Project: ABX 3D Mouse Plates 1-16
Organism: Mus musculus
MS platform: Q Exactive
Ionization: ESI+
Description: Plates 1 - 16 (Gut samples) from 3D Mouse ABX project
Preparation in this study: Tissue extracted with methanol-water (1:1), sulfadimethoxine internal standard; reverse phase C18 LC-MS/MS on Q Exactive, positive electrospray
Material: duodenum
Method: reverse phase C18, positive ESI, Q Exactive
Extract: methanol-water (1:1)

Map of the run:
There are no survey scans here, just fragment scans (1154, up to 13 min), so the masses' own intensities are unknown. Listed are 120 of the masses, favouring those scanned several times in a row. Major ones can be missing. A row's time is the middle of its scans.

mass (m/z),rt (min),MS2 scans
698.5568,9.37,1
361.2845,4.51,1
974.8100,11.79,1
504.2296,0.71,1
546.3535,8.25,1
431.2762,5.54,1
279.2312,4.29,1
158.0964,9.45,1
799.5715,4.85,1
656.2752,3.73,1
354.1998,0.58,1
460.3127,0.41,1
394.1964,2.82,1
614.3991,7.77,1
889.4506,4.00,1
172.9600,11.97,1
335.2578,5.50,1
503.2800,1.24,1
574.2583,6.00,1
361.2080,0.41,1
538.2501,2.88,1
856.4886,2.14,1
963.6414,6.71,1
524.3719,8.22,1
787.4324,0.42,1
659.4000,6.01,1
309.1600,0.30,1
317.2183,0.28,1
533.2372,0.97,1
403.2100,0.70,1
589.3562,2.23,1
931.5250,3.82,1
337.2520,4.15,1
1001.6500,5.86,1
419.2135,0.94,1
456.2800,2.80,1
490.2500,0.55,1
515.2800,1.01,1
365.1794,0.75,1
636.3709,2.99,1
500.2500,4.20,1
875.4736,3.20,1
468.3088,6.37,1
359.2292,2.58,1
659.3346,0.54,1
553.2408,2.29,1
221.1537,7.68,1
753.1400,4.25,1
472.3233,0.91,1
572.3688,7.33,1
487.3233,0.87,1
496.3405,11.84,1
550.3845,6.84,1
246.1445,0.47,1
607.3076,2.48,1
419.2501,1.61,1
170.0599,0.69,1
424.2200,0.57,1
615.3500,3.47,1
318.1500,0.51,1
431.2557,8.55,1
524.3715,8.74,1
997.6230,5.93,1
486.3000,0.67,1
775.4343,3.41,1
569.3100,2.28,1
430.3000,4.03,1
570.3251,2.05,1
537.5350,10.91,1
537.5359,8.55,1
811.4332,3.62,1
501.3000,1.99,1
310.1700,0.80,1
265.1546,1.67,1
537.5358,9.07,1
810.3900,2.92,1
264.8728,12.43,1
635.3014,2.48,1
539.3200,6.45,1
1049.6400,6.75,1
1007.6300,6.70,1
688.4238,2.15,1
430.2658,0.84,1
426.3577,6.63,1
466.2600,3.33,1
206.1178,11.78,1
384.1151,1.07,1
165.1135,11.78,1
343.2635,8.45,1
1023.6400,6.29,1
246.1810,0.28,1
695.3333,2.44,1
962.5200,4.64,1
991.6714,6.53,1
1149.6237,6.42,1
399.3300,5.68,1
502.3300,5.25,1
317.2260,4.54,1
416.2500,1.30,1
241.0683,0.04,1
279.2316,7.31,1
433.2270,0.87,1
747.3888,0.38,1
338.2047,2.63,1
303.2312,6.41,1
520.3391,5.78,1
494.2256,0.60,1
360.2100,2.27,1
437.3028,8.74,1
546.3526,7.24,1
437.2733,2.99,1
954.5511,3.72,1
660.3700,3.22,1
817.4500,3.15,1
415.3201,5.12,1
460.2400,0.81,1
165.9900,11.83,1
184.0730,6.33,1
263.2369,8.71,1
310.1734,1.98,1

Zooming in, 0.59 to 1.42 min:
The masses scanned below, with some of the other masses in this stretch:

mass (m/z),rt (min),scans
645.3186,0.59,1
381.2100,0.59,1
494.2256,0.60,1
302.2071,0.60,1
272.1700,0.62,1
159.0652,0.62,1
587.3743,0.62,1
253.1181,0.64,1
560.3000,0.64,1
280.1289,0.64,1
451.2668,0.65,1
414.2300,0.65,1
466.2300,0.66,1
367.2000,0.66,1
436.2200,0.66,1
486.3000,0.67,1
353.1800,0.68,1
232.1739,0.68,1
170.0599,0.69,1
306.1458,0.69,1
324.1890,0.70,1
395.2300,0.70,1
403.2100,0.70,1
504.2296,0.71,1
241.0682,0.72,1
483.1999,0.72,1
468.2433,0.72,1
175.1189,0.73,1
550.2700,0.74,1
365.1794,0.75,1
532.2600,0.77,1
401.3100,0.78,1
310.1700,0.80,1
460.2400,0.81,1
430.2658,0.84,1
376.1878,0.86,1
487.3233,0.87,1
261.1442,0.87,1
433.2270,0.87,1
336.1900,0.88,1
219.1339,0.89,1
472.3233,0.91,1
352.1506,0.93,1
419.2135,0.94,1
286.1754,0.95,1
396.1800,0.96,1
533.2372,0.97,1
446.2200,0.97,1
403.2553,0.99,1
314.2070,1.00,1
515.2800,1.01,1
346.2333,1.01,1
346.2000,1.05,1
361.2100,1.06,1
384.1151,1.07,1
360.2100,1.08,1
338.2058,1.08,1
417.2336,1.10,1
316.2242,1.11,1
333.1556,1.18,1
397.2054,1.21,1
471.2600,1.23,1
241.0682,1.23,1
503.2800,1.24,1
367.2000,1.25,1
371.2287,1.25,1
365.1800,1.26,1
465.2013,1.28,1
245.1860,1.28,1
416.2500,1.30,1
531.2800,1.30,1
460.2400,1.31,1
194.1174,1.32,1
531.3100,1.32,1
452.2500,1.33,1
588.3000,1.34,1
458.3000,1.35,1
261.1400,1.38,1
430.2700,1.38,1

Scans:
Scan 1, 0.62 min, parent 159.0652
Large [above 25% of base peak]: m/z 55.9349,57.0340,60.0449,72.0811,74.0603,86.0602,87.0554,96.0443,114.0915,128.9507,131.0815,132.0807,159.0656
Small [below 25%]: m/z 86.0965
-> Fragments with one fitting formula: 96.0443 C5H6NO+, 87.0554 C3H7N2O+, 86.0602 C4H8NO+, 57.0340 C3H5O+.

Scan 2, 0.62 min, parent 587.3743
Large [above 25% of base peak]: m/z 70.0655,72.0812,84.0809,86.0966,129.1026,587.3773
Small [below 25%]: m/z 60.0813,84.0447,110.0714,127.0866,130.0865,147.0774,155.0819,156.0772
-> Fragments with one fitting formula: 156.0772 C6H10N3O2+, 155.0819 C7H11N2O2+, 130.0865 C6H12NO2+, 127.0866 C6H11N2O+, 110.0714 C5H8N3+, 86.0966 C5H12N+, 84.0809 C5H10N+, 84.0447 C4H6NO+, 72.0812 C4H10N+, 70.0655 C4H8N+, 60.0813 C3H10N+. Commonly read as 110.0714 (histidine immonium), 86.0966 (leucine or isoleucine immonium), 84.0809 (lysine or pipecolate immonium), though other structures fit.

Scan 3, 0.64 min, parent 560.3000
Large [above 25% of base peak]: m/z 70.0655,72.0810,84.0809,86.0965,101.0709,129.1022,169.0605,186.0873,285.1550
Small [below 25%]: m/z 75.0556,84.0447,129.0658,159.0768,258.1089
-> Ranked ion formulas (unconfirmed): C26H46N3O8S+, score 0.39. Fragments with one fitting formula: 169.0605 C7H9N2O3+, 159.0768 C6H11N2O3+, 129.0658 C5H9N2O2+, 101.0709 C4H9N2O+, 86.0965 C5H12N+, 84.0809 C5H10N+, 84.0447 C4H6NO+, 75.0556 C2H7N2O+, 72.0810 C4H10N+, 70.0655 C4H8N+. Commonly read as 86.0965 (leucine or isoleucine immonium), 84.0809 (lysine or pipecolate immonium), 84.0447 (glutamate or glutamine fragment), though other structures fit.

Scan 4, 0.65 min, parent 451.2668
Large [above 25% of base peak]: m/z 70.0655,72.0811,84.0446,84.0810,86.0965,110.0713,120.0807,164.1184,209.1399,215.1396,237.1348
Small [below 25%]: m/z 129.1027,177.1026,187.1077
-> Ion C21H35N6O5+, likely [M+H]+ of C21H34N6O5; structure open. A better scan would help confirm this.
Peak formulas, by exact mass:
- 70.0655 = C4H8N+
- 72.0811 = C4H10N+
- 84.0446 = C4H6NO+
- 84.0810 = C5H10N+
- 86.0965 = C5H12N+
- 110.0713 = C5H8N3+
- 120.0807 = C8H10N+
- 164.1184 = C9H14N3+
- 177.1026 = C10H13N2O+
- 187.1077 = C8H15N2O3+
- 209.1399 = C10H17N4O+
- 215.1396 = C10H19N2O3+
- 237.1348 = C11H17N4O2+

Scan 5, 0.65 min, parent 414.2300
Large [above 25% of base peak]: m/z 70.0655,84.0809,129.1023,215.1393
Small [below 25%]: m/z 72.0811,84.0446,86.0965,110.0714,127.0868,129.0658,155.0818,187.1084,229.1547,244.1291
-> Fragments with one fitting formula: 155.0818 C7H11N2O2+, 129.0658 C5H9N2O2+, 127.0868 C6H11N2O+, 110.0714 C5H8N3+, 86.0965 C5H12N+, 84.0809 C5H10N+, 84.0446 C4H6NO+, 72.0811 C4H10N+, 70.0655 C4H8N+. Commonly read as 86.0965 (leucine or isoleucine immonium), 84.0809 (lysine or pipecolate immonium), 70.0655 (proline immonium), though other structures fit.

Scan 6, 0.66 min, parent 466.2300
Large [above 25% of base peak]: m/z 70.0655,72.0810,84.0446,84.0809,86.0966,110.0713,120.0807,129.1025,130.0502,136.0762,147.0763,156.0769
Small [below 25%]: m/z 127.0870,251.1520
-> Ranked ion formulas (unconfirmed): C21H32N5O7+, score 0.11. Fragments with one fitting formula: 156.0769 C6H10N3O2+, 147.0763 C5H11N2O3+, 136.0762 C8H10NO+, 130.0502 C5H8NO3+, 127.0870 C6H11N2O+, 120.0807 C8H10N+, 110.0713 C5H8N3+, 86.0966 C5H12N+, 84.0809 C5H10N+, 84.0446 C4H6NO+, 72.0810 C4H10N+, 70.0655 C4H8N+. Commonly read as 136.0762 (tyrosine immonium), 120.0807 (phenylalanine immonium), 110.0713 (histidine immonium), though other structures fit.

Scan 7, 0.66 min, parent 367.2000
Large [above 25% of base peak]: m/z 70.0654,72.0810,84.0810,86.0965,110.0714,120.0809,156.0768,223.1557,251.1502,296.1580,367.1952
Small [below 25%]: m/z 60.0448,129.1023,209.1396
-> Fragments with one fitting formula: 156.0768 C6H10N3O2+, 120.0809 C8H10N+, 110.0714 C5H8N3+, 86.0965 C5H12N+, 84.0810 C5H10N+, 72.0810 C4H10N+, 70.0654 C4H8N+, 60.0448 C2H6NO+. Commonly read as 120.0809 (phenylalanine immonium), 110.0714 (histidine immonium), 86.0965 (leucine or isoleucine immonium), though other structures fit.

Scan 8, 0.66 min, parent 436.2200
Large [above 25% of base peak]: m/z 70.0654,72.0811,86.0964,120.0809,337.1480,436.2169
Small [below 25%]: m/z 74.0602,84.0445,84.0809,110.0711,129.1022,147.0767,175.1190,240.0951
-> Ion C20H30N5O6+, likely [M+H]+ of C20H29N5O6; structure open. A better scan would help confirm this.
Ranked candidates for C20H29N5O6 [M+H]+:
- CC(N)C(=O)NC(C)C(=O)NC(Cc1ccccc1)C(=O)NC(CCC(N)=O)C(=O)O (in silico) 16%
- not listed 84%
Peak formulas, by exact mass:
- 70.0654 = C4H8N+
- 72.0811 = C4H10N+
- 74.0602 = C3H8NO+
- 84.0445 = C4H6NO+
- 84.0809 = C5H10N+
- 86.0964 = C5H12N+
- 110.0711 = C5H8N3+
- 120.0809 = C8H10N+
- 147.0767 = C5H11N2O3+
- 175.1190 = C6H15N4O2+
- 436.2169 = C20H30N5O6+ (precursor)

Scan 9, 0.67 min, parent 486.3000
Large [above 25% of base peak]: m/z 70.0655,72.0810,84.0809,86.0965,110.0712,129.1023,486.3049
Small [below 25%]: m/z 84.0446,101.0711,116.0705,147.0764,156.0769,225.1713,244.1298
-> Ranked ion formulas (unconfirmed): C24H44N3O5S+, score 0.13. Fragments with one fitting formula: 156.0769 C6H10N3O2+, 147.0764 C5H11N2O3+, 116.0705 C5H10NO2+, 110.0712 C5H8N3+, 101.0711 C4H9N2O+, 86.0965 C5H12N+, 84.0809 C5H10N+, 84.0446 C4H6NO+, 72.0810 C4H10N+, 70.0655 C4H8N+. Commonly read as 110.0712 (histidine immonium), 86.0965 (leucine or isoleucine immonium), 84.0809 (lysine or pipecolate immonium), though other structures fit.

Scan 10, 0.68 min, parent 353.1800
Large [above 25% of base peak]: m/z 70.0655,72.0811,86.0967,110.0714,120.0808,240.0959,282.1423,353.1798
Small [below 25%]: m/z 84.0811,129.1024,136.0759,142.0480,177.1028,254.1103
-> Fragments with one fitting formula: 136.0759 C8H10NO+, 120.0808 C8H10N+, 110.0714 C5H8N3+, 86.0967 C5H12N+, 84.0811 C5H10N+, 72.0811 C4H10N+, 70.0655 C4H8N+. Commonly read as 136.0759 (tyrosine immonium), 120.0808 (phenylalanine immonium), 110.0714 (histidine immonium), though other structures fit.

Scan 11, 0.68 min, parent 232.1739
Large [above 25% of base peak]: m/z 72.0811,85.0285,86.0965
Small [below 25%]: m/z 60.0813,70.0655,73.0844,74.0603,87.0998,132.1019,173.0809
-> Ion C11H23N2O3+, likely [M+H]+ of C11H22N2O3; structure open. Likely class: Carboxylic acids and derivatives. What was isolated is the M+1 isotope of that ion.

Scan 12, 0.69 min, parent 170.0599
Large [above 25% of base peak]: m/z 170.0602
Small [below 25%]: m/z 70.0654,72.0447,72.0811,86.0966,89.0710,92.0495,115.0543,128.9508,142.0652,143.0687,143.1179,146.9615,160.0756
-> The ion is C11H8NO+.

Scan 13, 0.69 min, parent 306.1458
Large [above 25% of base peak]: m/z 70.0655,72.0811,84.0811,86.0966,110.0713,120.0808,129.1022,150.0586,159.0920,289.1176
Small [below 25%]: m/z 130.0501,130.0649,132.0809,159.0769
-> Best ion formula, uncertain: C15H20N3O4+.
Peak formulas, by exact mass:
- 70.0655 = C4H8N+
- 72.0811 = C4H10N+
- 84.0811 = C5H10N+
- 86.0966 = C5H12N+
- 110.0713 = C5H8N3+ loss of C10H12O4
- 120.0808 = C8H10N+ loss of C7H10N2O4
- 130.0501 = C5H8NO3+ loss of C10H12N2O
- 130.0649 = C9H8N+ loss of C6H12N2O4
- 132.0809 = C9H10N+ loss of C6H10N2O4
- 159.0769 = C6H11N2O3+ loss of C9H9NO
- 159.0920 = C10H11N2+ loss of C5H9NO4
- 289.1176 = C15H17N2O4+ loss of NH3

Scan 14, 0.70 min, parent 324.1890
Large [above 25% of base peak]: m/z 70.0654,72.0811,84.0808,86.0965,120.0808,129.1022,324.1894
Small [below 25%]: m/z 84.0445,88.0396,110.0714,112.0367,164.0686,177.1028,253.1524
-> Best ion formula, uncertain: C14H27N3NaO4+.
Peak formulas, by exact mass:
- 70.0654 = C4H8N+
- 72.0811 = C4H10N+
- 84.0445 = C4H6NO+
- 84.0808 = C5H10N+
- 86.0965 = C5H12N+
- 88.0396 = C3H6NO2+
- 110.0714 = C5H8N3+
- 112.0367 = C3H7NNaO2+
- 120.0808 = C8H10N+
- 164.0686 = C7H11NNaO2+ loss of C7H16N2O2
- 177.1028 = C10H13N2O+
- 253.1524 = C11H22N2NaO3+ loss of C3H5NO
- 324.1894 = C14H27N3NaO4+ (precursor)

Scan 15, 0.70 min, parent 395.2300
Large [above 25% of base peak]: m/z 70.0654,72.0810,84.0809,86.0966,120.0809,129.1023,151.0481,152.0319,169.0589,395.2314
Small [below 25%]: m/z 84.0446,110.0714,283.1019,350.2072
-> Ranked ion formulas (unconfirmed): C19H31N4O5+, score 0.21. Fragments with one fitting formula: 120.0809 C8H10N+, 110.0714 C5H8N3+, 86.0966 C5H12N+, 84.0809 C5H10N+, 84.0446 C4H6NO+, 72.0810 C4H10N+, 70.0654 C4H8N+. Commonly read as 120.0809 (phenylalanine immonium), 110.0714 (histidine immonium), 86.0966 (leucine or isoleucine immonium), though other structures fit.

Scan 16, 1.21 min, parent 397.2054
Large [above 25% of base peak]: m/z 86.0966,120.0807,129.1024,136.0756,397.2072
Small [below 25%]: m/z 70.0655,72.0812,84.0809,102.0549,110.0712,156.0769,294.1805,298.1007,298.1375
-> Best ion formula, uncertain: C16H30N4NaO6+.
Peak formulas, by exact mass:
- 70.0655 = C4H8N+
- 72.0812 = C4H10N+
- 84.0809 = C5H10N+
- 86.0966 = C5H12N+
- 102.0549 = C4H8NO2+
- 110.0712 = C5H8N3+
- 120.0807 = C8H10N+
- 136.0756 = C8H10NO+
- 156.0769 = C6H10N3O2+
- 294.1805 = C15H24N3O3+
- 298.1007 = C10H17N3NaO6+ loss of C6H13N
- 298.1375 = C11H21N3NaO5+ loss of C5H9NO
- 397.2072 = C16H30N4NaO6+ (precursor)

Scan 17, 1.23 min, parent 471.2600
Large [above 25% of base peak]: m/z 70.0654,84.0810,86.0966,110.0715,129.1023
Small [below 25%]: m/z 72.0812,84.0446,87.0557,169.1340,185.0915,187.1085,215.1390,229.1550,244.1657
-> Ranked ion formulas (unconfirmed): C25H35N4O5+, score 0.17. Fragments with one fitting formula: 169.1340 C9H17N2O+, 110.0715 C5H8N3+, 87.0557 C3H7N2O+, 86.0966 C5H12N+, 84.0810 C5H10N+, 84.0446 C4H6NO+, 72.0812 C4H10N+, 70.0654 C4H8N+. Commonly read as 110.0715 (histidine immonium), 86.0966 (leucine or isoleucine immonium), 84.0810 (lysine or pipecolate immonium), though other structures fit.

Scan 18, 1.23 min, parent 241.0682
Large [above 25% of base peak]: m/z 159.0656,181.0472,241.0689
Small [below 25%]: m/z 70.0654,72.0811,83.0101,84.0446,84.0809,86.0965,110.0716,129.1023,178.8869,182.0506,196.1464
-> Mass differences fit C2H4O2 to 181.0472. Fragments with one fitting formula: 159.0656 C7H11O4+, 110.0716 C5H8N3+, 84.0446 C4H6NO+, 70.0654 C4H8N+. Commonly read as 84.0446 (glutamate or glutamine fragment), 70.0654 (proline immonium), though other structures fit.

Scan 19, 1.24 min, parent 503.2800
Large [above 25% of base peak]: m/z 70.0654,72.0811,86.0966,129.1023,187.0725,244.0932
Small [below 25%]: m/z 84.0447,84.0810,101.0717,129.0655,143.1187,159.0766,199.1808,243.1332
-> Fragments with one fitting formula: 159.0766 C6H11N2O3+, 129.0655 C5H9N2O2+, 86.0966 C5H12N+, 84.0810 C5H10N+, 84.0447 C4H6NO+, 72.0811 C4H10N+, 70.0654 C4H8N+. Commonly read as 86.0966 (leucine or isoleucine immonium), 84.0810 (lysine or pipecolate immonium), 84.0447 (glutamate or glutamine fragment), though other structures fit.

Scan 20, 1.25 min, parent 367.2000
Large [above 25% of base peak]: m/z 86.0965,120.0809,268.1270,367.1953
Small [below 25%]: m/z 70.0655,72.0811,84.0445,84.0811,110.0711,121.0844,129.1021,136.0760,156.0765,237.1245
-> Best ion formula, uncertain: C22H27N2O3+. May be an in-source fragment.
Peak formulas, by exact mass:
- 70.0655 = C4H8N+
- 72.0811 = C4H10N+
- 84.0445 = C4H6NO+
- 84.0811 = C5H10N+
- 86.0965 = C5H12N+
- 120.0809 = C8H10N+
- 136.0760 = C8H10NO+

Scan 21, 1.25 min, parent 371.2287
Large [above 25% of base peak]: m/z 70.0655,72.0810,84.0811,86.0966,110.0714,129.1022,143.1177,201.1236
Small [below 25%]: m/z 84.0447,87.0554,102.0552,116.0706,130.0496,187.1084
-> Ion C17H31N4O5+, likely [M+H]+ of C17H30N4O5; structure open. A better scan would help confirm this.
Peak formulas, by exact mass:
- 70.0655 = C4H8N+
- 72.0810 = C4H10N+
- 84.0447 = C4H6NO+
- 84.0811 = C5H10N+
- 86.0966 = C5H12N+
- 87.0554 = C3H7N2O+
- 102.0552 = C4H8NO2+
- 110.0714 = C5H8N3+
- 116.0706 = C5H10NO2+
- 130.0496 = C5H8NO3+
- 143.1177 = C7H15N2O+
- 187.1084 = C8H15N2O3+ loss of C9H16N2O2
- 201.1236 = C9H17N2O3+ loss of C8H14N2O2

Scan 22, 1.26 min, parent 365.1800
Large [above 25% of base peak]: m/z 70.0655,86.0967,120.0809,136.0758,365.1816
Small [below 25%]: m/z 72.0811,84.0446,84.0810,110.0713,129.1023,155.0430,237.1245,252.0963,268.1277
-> Fragments with one fitting formula: 136.0758 C8H10NO+, 120.0809 C8H10N+, 110.0713 C5H8N3+, 86.0967 C5H12N+, 84.0810 C5H10N+, 84.0446 C4H6NO+, 72.0811 C4H10N+, 70.0655 C4H8N+. Commonly read as 136.0758 (tyrosine immonium), 120.0809 (phenylalanine immonium), 110.0713 (histidine immonium), though other structures fit.

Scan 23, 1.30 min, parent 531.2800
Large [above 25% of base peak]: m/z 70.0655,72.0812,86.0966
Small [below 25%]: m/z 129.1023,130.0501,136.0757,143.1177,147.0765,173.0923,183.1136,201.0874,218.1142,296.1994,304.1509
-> Fragments with one fitting formula: 173.0923 C7H13N2O3+, 147.0765 C5H11N2O3+, 143.1177 C7H15N2O+, 136.0757 C8H10NO+, 130.0501 C5H8NO3+, 86.0966 C5H12N+, 72.0812 C4H10N+, 70.0655 C4H8N+. Commonly read as 86.0966 (leucine or isoleucine immonium), 70.0655 (proline immonium), though other structures fit.

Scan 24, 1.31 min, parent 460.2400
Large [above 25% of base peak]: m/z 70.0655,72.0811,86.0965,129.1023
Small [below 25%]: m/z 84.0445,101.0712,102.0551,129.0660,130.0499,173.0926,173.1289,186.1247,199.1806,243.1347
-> Ion C19H34N5O8+, likely [M+H]+ of C19H33N5O8; structure open.
Peak formulas, by exact mass:
- 70.0655 = C4H8N+
- 72.0811 = C4H10N+
- 84.0445 = C4H6NO+
- 86.0965 = C5H12N+
- 101.0712 = C4H9N2O+
- 102.0551 = C4H8NO2+
- 129.0660 = C5H9N2O2+
- 130.0499 = C5H8NO3+
- 173.0926 = C7H13N2O3+
- 173.1289 = C8H17N2O2+
- 186.1247 = C8H16N3O2+
- 199.1806 = C11H23N2O+
- 243.1347 = C11H19N2O4+

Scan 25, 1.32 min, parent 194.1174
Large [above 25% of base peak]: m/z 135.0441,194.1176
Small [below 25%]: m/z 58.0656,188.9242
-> [M]+ of C11H16NO2; best candidate, uncertain: (4-carboxyphenyl)methyl-trimethylazanium, C[N+](C)(C)Cc1ccc(C(=O)O)cc1.
Ranked candidates for C11H16NO2 [M]+:
- (4-carboxyphenyl)methyl-trimethylazanium, C[N+](C)(C)Cc1ccc(C(=O)O)cc1 57%
- (3-carboxyphenyl)methyl-trimethylazanium, C[N+](C)(C)Cc1cccc(C(=O)O)c1 6%
- not listed 37%
Peak formulas, by exact mass:
- 58.0656 = C3H8N+ loss of C8H8O2
- 135.0441 = C8H7O2+ loss of C3H9N
- 194.1176 = C11H16NO2+ (precursor)

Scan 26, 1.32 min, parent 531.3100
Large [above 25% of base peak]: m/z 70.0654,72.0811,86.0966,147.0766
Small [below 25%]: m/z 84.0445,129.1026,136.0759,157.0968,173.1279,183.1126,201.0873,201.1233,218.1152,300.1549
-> Ranked ion formulas (unconfirmed): C26H47N2O7S+, score 0.57. Assuming C26H47N2O7S+: peaks explained: 201.1233 C9H17N2O3+, 201.0873 C8H13N2O4+, 183.1126 C9H15N2O2+, 173.1279 C8H17N2O2+, 157.0968 C7H13N2O2+, 147.0766 C5H11N2O3+, 136.0759 C8H10NO+, 86.0966 C5H12N+, 84.0445 C4H6NO+, 72.0811 C4H10N+, 70.0654 C4H8N+.

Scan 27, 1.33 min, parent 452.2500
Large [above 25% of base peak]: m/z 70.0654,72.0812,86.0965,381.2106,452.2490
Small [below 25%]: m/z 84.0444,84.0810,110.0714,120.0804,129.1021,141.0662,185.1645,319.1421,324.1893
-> Fragments with one fitting formula: 141.0662 C6H9N2O2+, 120.0804 C8H10N+, 110.0714 C5H8N3+, 86.0965 C5H12N+, 84.0810 C5H10N+, 84.0444 C4H6NO+, 72.0812 C4H10N+, 70.0654 C4H8N+. Commonly read as 120.0804 (phenylalanine immonium), 110.0714 (histidine immonium), 86.0965 (leucine or isoleucine immonium), though other structures fit.

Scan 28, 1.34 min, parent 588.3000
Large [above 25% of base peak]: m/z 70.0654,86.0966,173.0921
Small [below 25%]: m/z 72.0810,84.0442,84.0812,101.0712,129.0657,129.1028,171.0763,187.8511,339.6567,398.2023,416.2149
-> Best ion formula, uncertain: C29H42N5O8+. This spectrum alone may not be enough to confirm it.
Ranked candidates for C29H41N5O8 [M+H]+:
- CC(C)C(NC(=O)C1CCCN1)C(=O)NC(CCC(=O)O)C(=O)N1CCCC1C(=O)NC(Cc1ccccc1)C(=O)O 18%
- CC(C)C(N)C(=O)N1CCCC1C(=O)NC(CCC(=O)O)C(=O)N1CCCC1C(=O)NC(Cc1ccccc1)C(=O)O (in silico) 3%
- not listed 79%
Peak formulas, by exact mass:
- 70.0654 = C4H8N+
- 72.0810 = C4H10N+
- 84.0442 = C4H6NO+
- 84.0812 = C5H10N+
- 86.0966 = C5H12N+
- 101.0712 = C4H9N2O+
- 129.0657 = C5H9N2O2+
- 171.0763 = C7H11N2O3+
- 173.0921 = C7H13N2O3+
- 398.2023 = C17H28N5O6+ loss of C12H14O2
- 416.2149 = C17H30N5O7+ loss of C12H12O

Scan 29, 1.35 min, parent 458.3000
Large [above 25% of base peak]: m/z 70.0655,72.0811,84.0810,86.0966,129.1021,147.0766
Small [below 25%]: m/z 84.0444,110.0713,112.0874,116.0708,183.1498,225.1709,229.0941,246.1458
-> Fragments with one fitting formula: 147.0766 C5H11N2O3+, 116.0708 C5H10NO2+, 110.0713 C5H8N3+, 86.0966 C5H12N+, 84.0810 C5H10N+, 84.0444 C4H6NO+, 72.0811 C4H10N+, 70.0655 C4H8N+. Commonly read as 86.0966 (leucine or isoleucine immonium), 84.0810 (lysine or pipecolate immonium), 84.0444 (glutamate or glutamine fragment), though other structures fit.

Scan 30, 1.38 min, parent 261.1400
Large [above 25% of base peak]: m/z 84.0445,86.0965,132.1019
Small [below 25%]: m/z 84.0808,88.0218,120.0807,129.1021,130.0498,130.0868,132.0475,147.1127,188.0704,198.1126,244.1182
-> Fragments with one fitting formula: 147.1127 C6H15N2O2+, 120.0807 C8H10N+, 86.0965 C5H12N+, 84.0445 C4H6NO+. Commonly read as 86.0965 (leucine or isoleucine immonium), 84.0445 (glutamate or glutamine fragment), though other structures fit.

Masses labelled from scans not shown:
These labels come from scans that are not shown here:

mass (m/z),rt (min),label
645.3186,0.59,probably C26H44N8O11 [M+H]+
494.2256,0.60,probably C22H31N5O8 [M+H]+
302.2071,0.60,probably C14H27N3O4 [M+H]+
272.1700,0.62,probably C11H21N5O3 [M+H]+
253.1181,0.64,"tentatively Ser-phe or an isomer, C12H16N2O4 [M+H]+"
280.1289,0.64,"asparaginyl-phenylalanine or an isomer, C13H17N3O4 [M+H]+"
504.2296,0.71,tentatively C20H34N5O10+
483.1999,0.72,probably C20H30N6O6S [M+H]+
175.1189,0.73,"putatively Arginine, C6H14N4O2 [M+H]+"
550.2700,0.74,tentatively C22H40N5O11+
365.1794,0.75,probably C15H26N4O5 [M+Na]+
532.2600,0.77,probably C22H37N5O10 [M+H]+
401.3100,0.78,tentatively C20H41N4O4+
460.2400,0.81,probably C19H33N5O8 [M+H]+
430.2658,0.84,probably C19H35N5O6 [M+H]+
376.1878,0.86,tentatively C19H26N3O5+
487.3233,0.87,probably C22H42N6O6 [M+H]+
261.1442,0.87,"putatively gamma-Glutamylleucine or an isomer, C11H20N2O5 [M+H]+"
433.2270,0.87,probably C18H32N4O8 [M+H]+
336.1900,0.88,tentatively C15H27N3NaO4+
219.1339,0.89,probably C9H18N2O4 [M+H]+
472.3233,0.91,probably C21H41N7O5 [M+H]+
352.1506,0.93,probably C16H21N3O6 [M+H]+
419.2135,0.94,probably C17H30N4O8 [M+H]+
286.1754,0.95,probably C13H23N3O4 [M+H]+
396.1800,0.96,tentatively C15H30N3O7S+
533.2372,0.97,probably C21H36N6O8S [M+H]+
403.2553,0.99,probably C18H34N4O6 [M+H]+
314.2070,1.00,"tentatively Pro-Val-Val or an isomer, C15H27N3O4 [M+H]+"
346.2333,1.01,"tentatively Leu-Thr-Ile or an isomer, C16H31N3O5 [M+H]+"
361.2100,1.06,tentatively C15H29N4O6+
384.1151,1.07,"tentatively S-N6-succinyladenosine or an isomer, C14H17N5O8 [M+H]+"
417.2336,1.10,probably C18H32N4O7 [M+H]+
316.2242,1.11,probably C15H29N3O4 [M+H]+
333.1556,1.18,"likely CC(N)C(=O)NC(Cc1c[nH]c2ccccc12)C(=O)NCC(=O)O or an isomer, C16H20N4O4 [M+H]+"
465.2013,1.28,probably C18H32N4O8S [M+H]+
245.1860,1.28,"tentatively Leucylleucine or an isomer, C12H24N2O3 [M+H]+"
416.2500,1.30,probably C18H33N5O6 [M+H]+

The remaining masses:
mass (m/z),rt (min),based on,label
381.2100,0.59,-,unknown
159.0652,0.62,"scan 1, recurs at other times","unknown (perhaps background, or a peak's tail)"
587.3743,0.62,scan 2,unknown
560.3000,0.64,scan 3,unknown
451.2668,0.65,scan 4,probably C21H34N6O5 [M+H]+
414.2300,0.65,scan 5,unknown
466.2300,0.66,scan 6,unknown
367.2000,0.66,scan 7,unknown
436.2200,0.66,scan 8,probably C20H29N5O6 [M+H]+
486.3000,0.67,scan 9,unknown
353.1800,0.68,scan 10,unknown
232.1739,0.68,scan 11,perhaps an isotope peak of C11H23N2O3+
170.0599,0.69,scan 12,probably C11H8NO+
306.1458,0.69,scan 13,tentatively C15H20N3O4+
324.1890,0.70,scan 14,tentatively C14H27N3NaO4+
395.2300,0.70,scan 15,unknown
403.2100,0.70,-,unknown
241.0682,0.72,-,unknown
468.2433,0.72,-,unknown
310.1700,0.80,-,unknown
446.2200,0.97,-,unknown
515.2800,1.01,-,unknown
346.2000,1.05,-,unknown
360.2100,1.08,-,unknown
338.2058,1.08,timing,probably [M+Na]+ of the molecule that gives 316.2242 (C15H29N3O4)
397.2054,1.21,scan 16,tentatively C16H30N4NaO6+
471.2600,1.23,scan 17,unknown
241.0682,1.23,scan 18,unknown
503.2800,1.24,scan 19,unknown
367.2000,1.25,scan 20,tentatively C22H27N2O3+
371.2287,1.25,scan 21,probably C17H30N4O5 [M+H]+
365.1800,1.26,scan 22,unknown
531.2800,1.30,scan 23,unknown
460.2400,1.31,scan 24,probably C19H33N5O8 [M+H]+
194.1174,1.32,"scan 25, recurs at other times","tentatively (4-carboxyphenyl)methyl-trimethylazanium, C11H16NO2 [M]+, usually a lab contaminant (perhaps background, or a peak's tail)"
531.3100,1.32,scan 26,unknown
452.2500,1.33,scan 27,unknown
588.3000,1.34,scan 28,tentatively C29H42N5O8+
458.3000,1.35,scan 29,unknown
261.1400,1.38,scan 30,unknown
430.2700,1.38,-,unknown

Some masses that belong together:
- At 1.11 min, 2 masses probably come from one molecule, C15H29N3O4: 316.2242 [M+H]+ and 338.2058 [M+Na]+.